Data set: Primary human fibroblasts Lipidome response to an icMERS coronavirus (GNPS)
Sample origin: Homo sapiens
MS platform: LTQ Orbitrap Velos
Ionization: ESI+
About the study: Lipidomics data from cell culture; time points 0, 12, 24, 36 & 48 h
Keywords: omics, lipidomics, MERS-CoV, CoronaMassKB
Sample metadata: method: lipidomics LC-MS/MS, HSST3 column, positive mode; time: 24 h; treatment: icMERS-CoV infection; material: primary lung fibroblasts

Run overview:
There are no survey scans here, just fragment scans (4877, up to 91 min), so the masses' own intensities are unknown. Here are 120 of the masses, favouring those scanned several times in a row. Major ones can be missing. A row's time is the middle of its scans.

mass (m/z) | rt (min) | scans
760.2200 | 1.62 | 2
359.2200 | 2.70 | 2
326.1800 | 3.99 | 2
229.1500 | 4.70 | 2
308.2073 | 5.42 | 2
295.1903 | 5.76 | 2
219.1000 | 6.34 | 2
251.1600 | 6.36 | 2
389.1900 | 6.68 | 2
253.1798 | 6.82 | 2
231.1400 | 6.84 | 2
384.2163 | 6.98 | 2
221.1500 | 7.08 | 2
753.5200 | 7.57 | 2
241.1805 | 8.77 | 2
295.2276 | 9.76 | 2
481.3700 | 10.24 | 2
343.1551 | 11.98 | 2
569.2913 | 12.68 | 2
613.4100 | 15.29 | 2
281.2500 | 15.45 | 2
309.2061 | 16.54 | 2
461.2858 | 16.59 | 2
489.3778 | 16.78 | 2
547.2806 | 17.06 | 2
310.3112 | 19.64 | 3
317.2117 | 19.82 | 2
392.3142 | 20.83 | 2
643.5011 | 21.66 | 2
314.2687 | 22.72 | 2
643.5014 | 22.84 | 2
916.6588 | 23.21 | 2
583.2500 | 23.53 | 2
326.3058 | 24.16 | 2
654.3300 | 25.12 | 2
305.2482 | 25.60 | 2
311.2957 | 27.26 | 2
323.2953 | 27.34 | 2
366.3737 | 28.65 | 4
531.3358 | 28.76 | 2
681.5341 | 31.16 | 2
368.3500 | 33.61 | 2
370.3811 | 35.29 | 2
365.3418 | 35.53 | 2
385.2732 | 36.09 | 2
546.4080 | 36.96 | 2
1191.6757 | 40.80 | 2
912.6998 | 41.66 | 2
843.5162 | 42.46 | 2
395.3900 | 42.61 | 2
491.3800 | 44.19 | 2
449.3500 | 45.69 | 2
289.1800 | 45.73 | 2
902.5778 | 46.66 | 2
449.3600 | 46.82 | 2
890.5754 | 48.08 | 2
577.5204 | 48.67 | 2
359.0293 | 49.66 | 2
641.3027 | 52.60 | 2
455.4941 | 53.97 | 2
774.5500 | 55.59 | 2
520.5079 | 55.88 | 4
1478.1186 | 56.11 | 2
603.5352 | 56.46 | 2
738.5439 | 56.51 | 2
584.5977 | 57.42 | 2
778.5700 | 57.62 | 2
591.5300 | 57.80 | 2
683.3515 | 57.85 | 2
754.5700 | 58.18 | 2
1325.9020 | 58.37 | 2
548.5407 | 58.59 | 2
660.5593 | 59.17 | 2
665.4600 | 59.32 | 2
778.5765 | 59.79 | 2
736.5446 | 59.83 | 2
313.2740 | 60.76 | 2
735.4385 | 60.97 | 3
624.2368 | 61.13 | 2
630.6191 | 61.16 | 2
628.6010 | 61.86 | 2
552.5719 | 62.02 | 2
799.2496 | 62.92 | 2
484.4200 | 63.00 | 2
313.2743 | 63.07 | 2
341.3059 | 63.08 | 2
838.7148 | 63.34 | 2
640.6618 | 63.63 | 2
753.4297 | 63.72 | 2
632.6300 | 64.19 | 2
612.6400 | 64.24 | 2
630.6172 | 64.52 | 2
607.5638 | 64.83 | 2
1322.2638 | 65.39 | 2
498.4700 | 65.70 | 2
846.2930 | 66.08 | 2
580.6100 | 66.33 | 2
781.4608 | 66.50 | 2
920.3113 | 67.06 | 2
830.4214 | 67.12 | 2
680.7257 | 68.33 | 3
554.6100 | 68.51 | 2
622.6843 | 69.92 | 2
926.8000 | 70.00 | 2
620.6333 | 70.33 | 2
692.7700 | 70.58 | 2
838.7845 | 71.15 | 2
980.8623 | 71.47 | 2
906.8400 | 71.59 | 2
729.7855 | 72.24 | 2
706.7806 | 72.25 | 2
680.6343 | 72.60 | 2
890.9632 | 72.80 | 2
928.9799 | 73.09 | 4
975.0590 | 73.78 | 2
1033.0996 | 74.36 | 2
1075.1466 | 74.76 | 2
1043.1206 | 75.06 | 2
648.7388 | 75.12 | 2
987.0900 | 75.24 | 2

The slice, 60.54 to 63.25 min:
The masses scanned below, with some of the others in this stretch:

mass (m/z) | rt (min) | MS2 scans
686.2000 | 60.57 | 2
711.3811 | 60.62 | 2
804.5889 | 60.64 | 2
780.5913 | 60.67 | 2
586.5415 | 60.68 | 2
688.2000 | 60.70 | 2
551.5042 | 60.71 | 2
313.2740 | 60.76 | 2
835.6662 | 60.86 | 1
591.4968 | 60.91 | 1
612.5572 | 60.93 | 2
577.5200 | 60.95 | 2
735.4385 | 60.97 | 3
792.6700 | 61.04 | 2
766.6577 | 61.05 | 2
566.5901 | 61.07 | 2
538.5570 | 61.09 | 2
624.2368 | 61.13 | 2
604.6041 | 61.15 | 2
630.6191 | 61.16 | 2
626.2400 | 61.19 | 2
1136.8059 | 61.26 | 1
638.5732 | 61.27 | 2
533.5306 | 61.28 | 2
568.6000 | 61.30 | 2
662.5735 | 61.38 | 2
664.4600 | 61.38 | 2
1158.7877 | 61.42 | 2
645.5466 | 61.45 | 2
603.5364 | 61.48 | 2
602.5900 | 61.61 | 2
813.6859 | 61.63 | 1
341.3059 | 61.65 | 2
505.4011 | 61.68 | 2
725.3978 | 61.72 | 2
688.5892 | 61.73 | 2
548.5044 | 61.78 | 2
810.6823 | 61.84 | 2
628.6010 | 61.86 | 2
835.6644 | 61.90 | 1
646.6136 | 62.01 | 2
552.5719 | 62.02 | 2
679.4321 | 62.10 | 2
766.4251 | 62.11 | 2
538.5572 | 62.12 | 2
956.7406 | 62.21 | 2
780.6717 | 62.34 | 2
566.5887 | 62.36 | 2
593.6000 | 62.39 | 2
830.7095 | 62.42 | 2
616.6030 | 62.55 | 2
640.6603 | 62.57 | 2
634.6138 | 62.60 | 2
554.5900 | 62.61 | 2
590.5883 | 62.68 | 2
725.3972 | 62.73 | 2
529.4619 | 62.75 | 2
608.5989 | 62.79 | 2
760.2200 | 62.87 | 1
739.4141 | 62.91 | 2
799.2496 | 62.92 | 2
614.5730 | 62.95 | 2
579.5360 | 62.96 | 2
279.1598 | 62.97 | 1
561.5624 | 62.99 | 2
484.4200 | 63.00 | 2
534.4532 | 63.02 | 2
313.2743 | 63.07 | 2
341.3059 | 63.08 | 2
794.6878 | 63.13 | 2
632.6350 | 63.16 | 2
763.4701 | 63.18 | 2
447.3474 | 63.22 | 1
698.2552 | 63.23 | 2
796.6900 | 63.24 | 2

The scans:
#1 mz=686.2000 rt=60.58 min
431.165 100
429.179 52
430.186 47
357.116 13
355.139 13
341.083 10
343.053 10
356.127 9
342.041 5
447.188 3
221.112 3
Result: Reads as siloxane background ion. A better scan would help confirm this.

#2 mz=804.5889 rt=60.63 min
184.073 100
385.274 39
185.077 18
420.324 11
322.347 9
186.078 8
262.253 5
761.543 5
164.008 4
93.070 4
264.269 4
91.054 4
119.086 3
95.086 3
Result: Composition C47H83NO7P+; not identified further. Class: Glycerophospholipids.
Peaks:
  93.070: C7H9+
  184.073: C5H15NO4P+
  262.253: C18H32N+
  322.347: C22H44N+
  761.543: C45H78O7P+ (loss of C2H5N)

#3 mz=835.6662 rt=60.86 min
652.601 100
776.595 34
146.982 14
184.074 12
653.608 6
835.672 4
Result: Likely formula C47H93N2O6P ([M+Na]+, ion C47H93N2NaO6P+).
Peaks:
  146.982: C2H5NaO4P+
  776.595: C44H84NNaO6P+ (loss of C3H9N)
  835.672: C47H93N2NaO6P+ (precursor)

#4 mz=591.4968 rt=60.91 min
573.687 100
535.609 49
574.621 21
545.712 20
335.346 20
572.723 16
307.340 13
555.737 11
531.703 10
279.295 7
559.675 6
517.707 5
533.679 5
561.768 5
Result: Composition C35H68NaO5+; not identified further. A better scan would help confirm this.

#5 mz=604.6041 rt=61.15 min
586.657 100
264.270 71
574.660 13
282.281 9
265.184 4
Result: [M+H-H2O]+ of Cer 18:1;O2/22:0, C40H79NO3 (rule-based lipid annotation). Double-bond positions are not determined.
Peaks:
  264.270: C18H34N+
  282.281: C18H36NO+

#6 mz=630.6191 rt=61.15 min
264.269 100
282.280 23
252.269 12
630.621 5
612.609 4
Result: Fragments are those of a ceramide. Mass fits Cer 18:1;O2/24:1, C42H81NO3, as [M+H-H2O]+.
Peaks:
  252.269: C17H34N+
  264.269: C18H34N+
  282.280: C18H36NO+
  612.609: C42H78NO+ (loss of H2O)
  630.621: C42H80NO2+ (precursor)

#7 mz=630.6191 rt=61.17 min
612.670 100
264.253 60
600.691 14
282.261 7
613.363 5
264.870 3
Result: Composition C42H80NO2+; not identified further. A better scan would help confirm this. Some main peaks are unassigned, so the spectrum may be mixed.

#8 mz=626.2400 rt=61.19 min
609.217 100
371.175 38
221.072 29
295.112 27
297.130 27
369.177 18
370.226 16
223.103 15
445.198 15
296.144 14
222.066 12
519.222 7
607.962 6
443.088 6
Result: Reads as siloxane background ion. A better scan would help confirm this.

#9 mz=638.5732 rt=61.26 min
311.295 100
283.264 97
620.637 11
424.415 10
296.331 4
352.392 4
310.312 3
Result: Ion formula probably C39H76NO5+. A better scan would help confirm this.
Peaks:
  283.264: C18H35O2+
  296.331: C20H42N+
  311.295: C20H39O2+
  424.415: C27H54NO2+

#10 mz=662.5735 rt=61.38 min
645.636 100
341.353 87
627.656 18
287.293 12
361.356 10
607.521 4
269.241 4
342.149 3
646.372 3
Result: Composition C41H76NO5+; not identified further. A better scan would help confirm this. Some main peaks are unassigned, so the spectrum may be mixed.

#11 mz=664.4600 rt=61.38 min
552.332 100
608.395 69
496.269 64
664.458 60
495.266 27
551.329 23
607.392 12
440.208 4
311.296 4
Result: Ion formula probably C42H64O4P+. The selected precursor is its M+1 isotope peak.

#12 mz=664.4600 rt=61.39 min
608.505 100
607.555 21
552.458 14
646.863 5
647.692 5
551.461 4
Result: Ion formula probably C42H64O4P+. The selected precursor is its M+1 isotope peak.

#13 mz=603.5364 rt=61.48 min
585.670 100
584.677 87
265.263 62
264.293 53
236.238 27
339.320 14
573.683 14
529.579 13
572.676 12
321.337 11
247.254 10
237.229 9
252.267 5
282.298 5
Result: Ion formula probably C39H71O4+. A better scan would help confirm this. Some main peaks are unassigned, so the spectrum may be mixed.

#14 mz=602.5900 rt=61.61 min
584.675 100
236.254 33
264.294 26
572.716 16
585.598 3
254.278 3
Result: Composition C40H76NO2+; not identified further. A better scan would help confirm this. Some main peaks are unassigned, so the spectrum may be mixed.

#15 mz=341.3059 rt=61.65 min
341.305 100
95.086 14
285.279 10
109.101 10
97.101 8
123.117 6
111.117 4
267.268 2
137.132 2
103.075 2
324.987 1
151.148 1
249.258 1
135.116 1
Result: Likely the lipid MG 18:0 (C21H42O4, [M+H-H2O]+).
Peaks:
  95.086: C7H11+
  97.101: C7H13+
  103.075: C5H11O2+
  109.101: C8H13+
  111.117: C8H15+
  123.117: C9H15+
  135.116: C10H15+
  137.132: C10H17+
  151.148: C11H19+ (loss of C10H22O3)
  249.258: C18H33+ (loss of C3H8O3)
  267.268: C18H35O+ (loss of C3H6O2)
  285.279: C18H37O2+ (loss of C3H4O)
  341.305: C21H41O3+ (precursor)

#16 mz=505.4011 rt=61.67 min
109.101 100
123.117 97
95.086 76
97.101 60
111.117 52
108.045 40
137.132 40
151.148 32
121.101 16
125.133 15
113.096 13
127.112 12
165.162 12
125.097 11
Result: Ranked ion formulas (unconfirmed): C30H53N2O4+ 0.64. Top candidate: [M+H]+ of C30H52N2O4. Assuming C30H53N2O4+: fragments: 151.148 C11H19+, 137.132 C10H17+, 127.112 C8H15O+, 125.133 C9H17+, 125.097 C8H13O+, 123.117 C9H15+, 121.101 C9H13+, 113.096 C7H13O+, 111.117 C8H15+, 109.101 C8H13+, 108.045 C6H6NO+, 97.101 C7H13+, 95.086 C7H11+.

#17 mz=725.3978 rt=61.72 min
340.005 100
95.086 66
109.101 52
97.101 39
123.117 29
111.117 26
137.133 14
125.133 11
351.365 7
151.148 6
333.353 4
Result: Low-mass fragments fit 151.148 C11H19+, 137.133 C10H17+, 125.133 C9H17+, 123.117 C9H15+, 111.117 C8H15+, 109.101 C8H13+, 97.101 C7H13+, 95.086 C7H11+.

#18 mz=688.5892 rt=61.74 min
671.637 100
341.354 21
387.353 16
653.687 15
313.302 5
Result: Composition C43H78NO5+; not identified further. A better scan would help confirm this. Some main peaks are unassigned, so the spectrum may be mixed.

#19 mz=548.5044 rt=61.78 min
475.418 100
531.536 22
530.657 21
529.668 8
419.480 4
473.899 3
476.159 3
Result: Ion formula probably C35H66NO3+. A better scan would help confirm this.
Peaks:
  475.418: C31H55O3+ (loss of C4H11N)

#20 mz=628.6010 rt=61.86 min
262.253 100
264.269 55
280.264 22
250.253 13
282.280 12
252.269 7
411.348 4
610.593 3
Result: Lipid: Cer 42:3;O2 (C42H79NO3, [M+H-H2O]+).
Peaks:
  250.253: C17H32N+
  252.269: C17H34N+
  262.253: C18H32N+
  264.269: C18H34N+
  280.264: C18H34NO+
  282.280: C18H36NO+

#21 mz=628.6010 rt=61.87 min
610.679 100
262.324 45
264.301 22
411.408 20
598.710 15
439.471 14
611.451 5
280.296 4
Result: Composition C42H78NO2+; not identified further. A better scan would help confirm this. Some main peaks are unassigned, so the spectrum may be mixed.

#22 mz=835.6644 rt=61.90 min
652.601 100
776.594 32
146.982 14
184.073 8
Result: Likely formula C47H93N2O6P ([M+Na]+, ion C47H93N2NaO6P+).
Peaks:
  146.982: C2H5NaO4P+
  776.594: C44H84NNaO6P+ (loss of C3H9N)

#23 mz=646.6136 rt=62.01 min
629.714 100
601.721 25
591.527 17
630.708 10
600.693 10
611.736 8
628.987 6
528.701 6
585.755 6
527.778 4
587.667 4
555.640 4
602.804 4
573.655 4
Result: Ion formula probably C42H80NO3+. A better scan would help confirm this. Some main peaks are unassigned, so the spectrum may be mixed.

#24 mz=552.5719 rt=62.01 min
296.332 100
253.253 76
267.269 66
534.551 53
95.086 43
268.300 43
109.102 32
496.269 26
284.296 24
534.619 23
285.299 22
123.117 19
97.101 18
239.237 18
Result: Likely formula C36H73NO2 ([M+H]+, ion C36H74NO2+).
Peaks:
  95.086: C7H11+
  97.101: C7H13+
  109.102: C8H13+
  123.117: C9H15+
  239.237: C16H31O+
  253.253: C17H33O+
  267.269: C18H35O+
  268.300: C18H38N+
  284.296: C18H38NO+
  296.332: C20H42N+
Chance of each structure for C36H73NO2 [M+H]+:
  N-(1-hydroxyoctadecan-2-yl)octadecanamide, CCCCCCCCCCCCCCCCCC(=O)NC(CO)CCCCCCCCCCCCCCCC (0.06)
  N-hydroxy-N-octadecyloctadecanamide, CCCCCCCCCCCCCCCCCCN(O)C(=O)CCCCCCCCCCCCCCCCC (0.05)
  other (0.89)

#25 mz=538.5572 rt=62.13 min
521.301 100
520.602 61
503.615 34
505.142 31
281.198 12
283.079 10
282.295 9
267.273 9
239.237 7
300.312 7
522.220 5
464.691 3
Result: Ion formula probably C35H72NO2+. A better scan would help confirm this. Some main peaks are unassigned, so the spectrum may be mixed.

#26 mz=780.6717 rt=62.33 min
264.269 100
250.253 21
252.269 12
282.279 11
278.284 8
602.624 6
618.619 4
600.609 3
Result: Likely formula C47H91NO8 ([M+H-H2O]+, ion C47H90NO7+).
Peaks:
  250.253: C17H32N+
  252.269: C17H34N+
  264.269: C18H34N+
  278.284: C19H36N+
  282.279: C18H36NO+
  602.624: C41H80NO+ (loss of C6H10O6)
  618.619: C41H80NO2+ (loss of C6H10O5)

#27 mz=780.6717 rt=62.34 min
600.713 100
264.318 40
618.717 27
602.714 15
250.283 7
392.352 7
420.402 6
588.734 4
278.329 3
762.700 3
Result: Composition C47H90NO7+; not identified further. A better scan would help confirm this. Some main peaks are unassigned, so the spectrum may be mixed.

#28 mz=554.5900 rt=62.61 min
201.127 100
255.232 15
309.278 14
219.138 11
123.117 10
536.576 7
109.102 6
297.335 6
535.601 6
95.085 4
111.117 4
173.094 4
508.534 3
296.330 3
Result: Ranked ion formulas (unconfirmed): C36H76NO2+ 0.87. Top candidate: [M+H]+ of C36H75NO2. Assuming C36H76NO2+: assigned product ions: 536.576 C36H74NO+, 255.232 C16H31O2+, 123.117 C9H15+, 109.102 C8H13+, 95.085 C7H11+.

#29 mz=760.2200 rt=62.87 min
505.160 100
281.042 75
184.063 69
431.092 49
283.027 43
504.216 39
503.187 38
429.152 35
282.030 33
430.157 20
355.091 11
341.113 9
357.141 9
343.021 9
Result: Reads as siloxane background ion. A better scan would help confirm this.

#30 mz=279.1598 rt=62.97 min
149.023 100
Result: Likely formula C16H22O4 ([M+H]+, ion C16H23O4+).
Peaks:
  149.023: C8H5O3+ (loss of C8H18O)

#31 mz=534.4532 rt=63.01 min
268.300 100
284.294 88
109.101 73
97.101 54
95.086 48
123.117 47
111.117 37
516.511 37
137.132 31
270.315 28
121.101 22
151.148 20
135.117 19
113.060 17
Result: Ion formula probably C33H60NO4+.
Peaks:
  95.086: C7H11+
  97.101: C7H13+
  109.101: C8H13+
  111.117: C8H15+
  113.060: C6H9O2+
  121.101: C9H13+
  123.117: C9H15+
  135.117: C10H15+
  137.132: C10H17+
  151.148: C11H19+
  268.300: C18H38N+
  270.315: C18H40N+
  284.294: C18H38NO+

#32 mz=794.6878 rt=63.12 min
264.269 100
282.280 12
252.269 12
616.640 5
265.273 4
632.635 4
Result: Likely formula C48H93NO8 ([M+H-H2O]+, ion C48H92NO7+).
Peaks:
  252.269: C17H34N+
  264.269: C18H34N+
  282.280: C18H36NO+
  616.640: C42H82NO+ (loss of C6H10O6)

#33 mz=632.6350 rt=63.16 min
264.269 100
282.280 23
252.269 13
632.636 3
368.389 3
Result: The fragments point to ceramide: Cer 18:1;O2/24:0, C42H83NO3, [M+H-H2O]+. Double-bond positions are not determined.
Peaks:
  252.269: C17H34N+
  264.269: C18H34N+
  282.280: C18H36NO+
  632.636: C42H82NO2+ (precursor)

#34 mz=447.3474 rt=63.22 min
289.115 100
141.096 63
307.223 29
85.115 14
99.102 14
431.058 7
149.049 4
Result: Ion formula probably C28H47O4+. Some main peaks are unassigned, so the spectrum may be mixed.

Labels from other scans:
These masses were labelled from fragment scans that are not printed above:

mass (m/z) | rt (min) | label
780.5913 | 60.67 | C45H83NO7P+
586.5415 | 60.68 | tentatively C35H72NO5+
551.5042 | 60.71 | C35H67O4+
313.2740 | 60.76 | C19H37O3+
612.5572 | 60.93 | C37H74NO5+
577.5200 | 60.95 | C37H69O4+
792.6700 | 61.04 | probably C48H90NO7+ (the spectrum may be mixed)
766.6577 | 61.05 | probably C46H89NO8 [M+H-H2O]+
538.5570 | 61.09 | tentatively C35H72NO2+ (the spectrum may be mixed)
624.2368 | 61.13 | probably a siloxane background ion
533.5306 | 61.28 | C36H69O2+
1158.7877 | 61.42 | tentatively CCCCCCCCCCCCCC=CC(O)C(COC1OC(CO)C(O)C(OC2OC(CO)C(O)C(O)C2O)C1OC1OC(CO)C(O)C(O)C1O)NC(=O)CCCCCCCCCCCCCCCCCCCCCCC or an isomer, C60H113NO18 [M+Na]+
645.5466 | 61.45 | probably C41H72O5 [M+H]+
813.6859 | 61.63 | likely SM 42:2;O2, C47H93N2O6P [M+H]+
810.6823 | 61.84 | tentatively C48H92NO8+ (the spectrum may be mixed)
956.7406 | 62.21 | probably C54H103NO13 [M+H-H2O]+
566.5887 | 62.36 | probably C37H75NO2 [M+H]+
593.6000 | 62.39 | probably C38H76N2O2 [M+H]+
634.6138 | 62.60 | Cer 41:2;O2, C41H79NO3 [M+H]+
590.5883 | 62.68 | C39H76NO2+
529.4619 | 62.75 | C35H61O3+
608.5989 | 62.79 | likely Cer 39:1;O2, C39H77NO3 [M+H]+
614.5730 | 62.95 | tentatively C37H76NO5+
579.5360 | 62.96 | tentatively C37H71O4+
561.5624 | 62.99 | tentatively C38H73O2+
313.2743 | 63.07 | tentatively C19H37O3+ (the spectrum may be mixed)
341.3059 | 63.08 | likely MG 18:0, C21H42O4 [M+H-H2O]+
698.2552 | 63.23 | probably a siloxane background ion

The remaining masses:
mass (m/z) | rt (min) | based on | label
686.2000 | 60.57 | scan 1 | probably a siloxane background ion
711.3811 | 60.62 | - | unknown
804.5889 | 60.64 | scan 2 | C47H83NO7P+
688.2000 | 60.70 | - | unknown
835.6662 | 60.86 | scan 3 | probably C47H93N2O6P [M+Na]+
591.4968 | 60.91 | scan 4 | probably C35H68NaO5+
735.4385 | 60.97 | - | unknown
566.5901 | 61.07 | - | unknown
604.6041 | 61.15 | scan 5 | Cer 18:1;O2/22:0, C40H79NO3 [M+H-H2O]+
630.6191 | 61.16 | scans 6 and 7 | Cer 18:1;O2/24:1, C42H81NO3 [M+H-H2O]+
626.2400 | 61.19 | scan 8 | probably a siloxane background ion
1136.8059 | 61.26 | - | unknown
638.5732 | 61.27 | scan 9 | tentatively C39H76NO5+
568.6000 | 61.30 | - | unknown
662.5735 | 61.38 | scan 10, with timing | probably [M+NH4]+ of the molecule that gives 645.5466 (C41H72O5)
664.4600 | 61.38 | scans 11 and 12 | perhaps an isotope peak of C42H64O4P+
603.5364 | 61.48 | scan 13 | tentatively C39H71O4+ (the spectrum may be mixed)
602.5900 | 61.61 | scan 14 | probably C40H76NO2+ (the spectrum may be mixed)
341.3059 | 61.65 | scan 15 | likely MG 18:0, C21H42O4 [M+H-H2O]+
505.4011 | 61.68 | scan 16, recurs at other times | unknown (perhaps background, or a peak's tail)
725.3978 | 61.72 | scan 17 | unknown
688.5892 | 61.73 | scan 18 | probably C43H78NO5+ (the spectrum may be mixed)
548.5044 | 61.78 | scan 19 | tentatively C35H66NO3+
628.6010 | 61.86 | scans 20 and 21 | Cer 42:3;O2, C42H79NO3 [M+H-H2O]+
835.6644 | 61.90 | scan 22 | probably C47H93N2O6P [M+Na]+
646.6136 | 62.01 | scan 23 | tentatively C42H80NO3+ (the spectrum may be mixed)
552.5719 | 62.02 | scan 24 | probably C36H73NO2 [M+H]+
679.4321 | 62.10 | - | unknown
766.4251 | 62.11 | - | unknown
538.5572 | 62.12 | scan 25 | tentatively C35H72NO2+ (the spectrum may be mixed)
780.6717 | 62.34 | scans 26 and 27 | probably C47H91NO8 [M+H-H2O]+
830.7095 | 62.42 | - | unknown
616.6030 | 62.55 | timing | probably [M+H-H2O]+ of the molecule that gives 634.6138 (Cer 41:2;O2)
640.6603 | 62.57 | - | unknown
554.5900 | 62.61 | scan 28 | unknown
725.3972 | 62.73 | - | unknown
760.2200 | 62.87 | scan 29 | probably a siloxane background ion
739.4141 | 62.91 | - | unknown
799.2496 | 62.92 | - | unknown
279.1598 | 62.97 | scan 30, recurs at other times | probably C16H22O4 [M+H]+ (perhaps background, or a peak's tail)
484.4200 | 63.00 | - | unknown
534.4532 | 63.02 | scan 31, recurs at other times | tentatively C33H60NO4+ (perhaps background, or a peak's tail)
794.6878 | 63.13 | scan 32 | probably C48H93NO8 [M+H-H2O]+
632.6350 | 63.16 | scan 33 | Cer 18:1;O2/24:0, C42H83NO3 [M+H-H2O]+
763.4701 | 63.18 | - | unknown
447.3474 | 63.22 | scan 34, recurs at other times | tentatively C28H47O4+ (the spectrum may be mixed) (perhaps background, or a peak's tail)
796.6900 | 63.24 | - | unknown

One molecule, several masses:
- At 61.45 min, 2 masses probably come from one molecule, C41H72O5: 645.5466 [M+H]+ and 662.5735 [M+NH4]+.
- At 62.60 min, 2 masses probably come from one molecule, Cer 41:2;O2 (C41H79NO3): 634.6138 [M+H]+ and 616.6030 [M+H-H2O]+.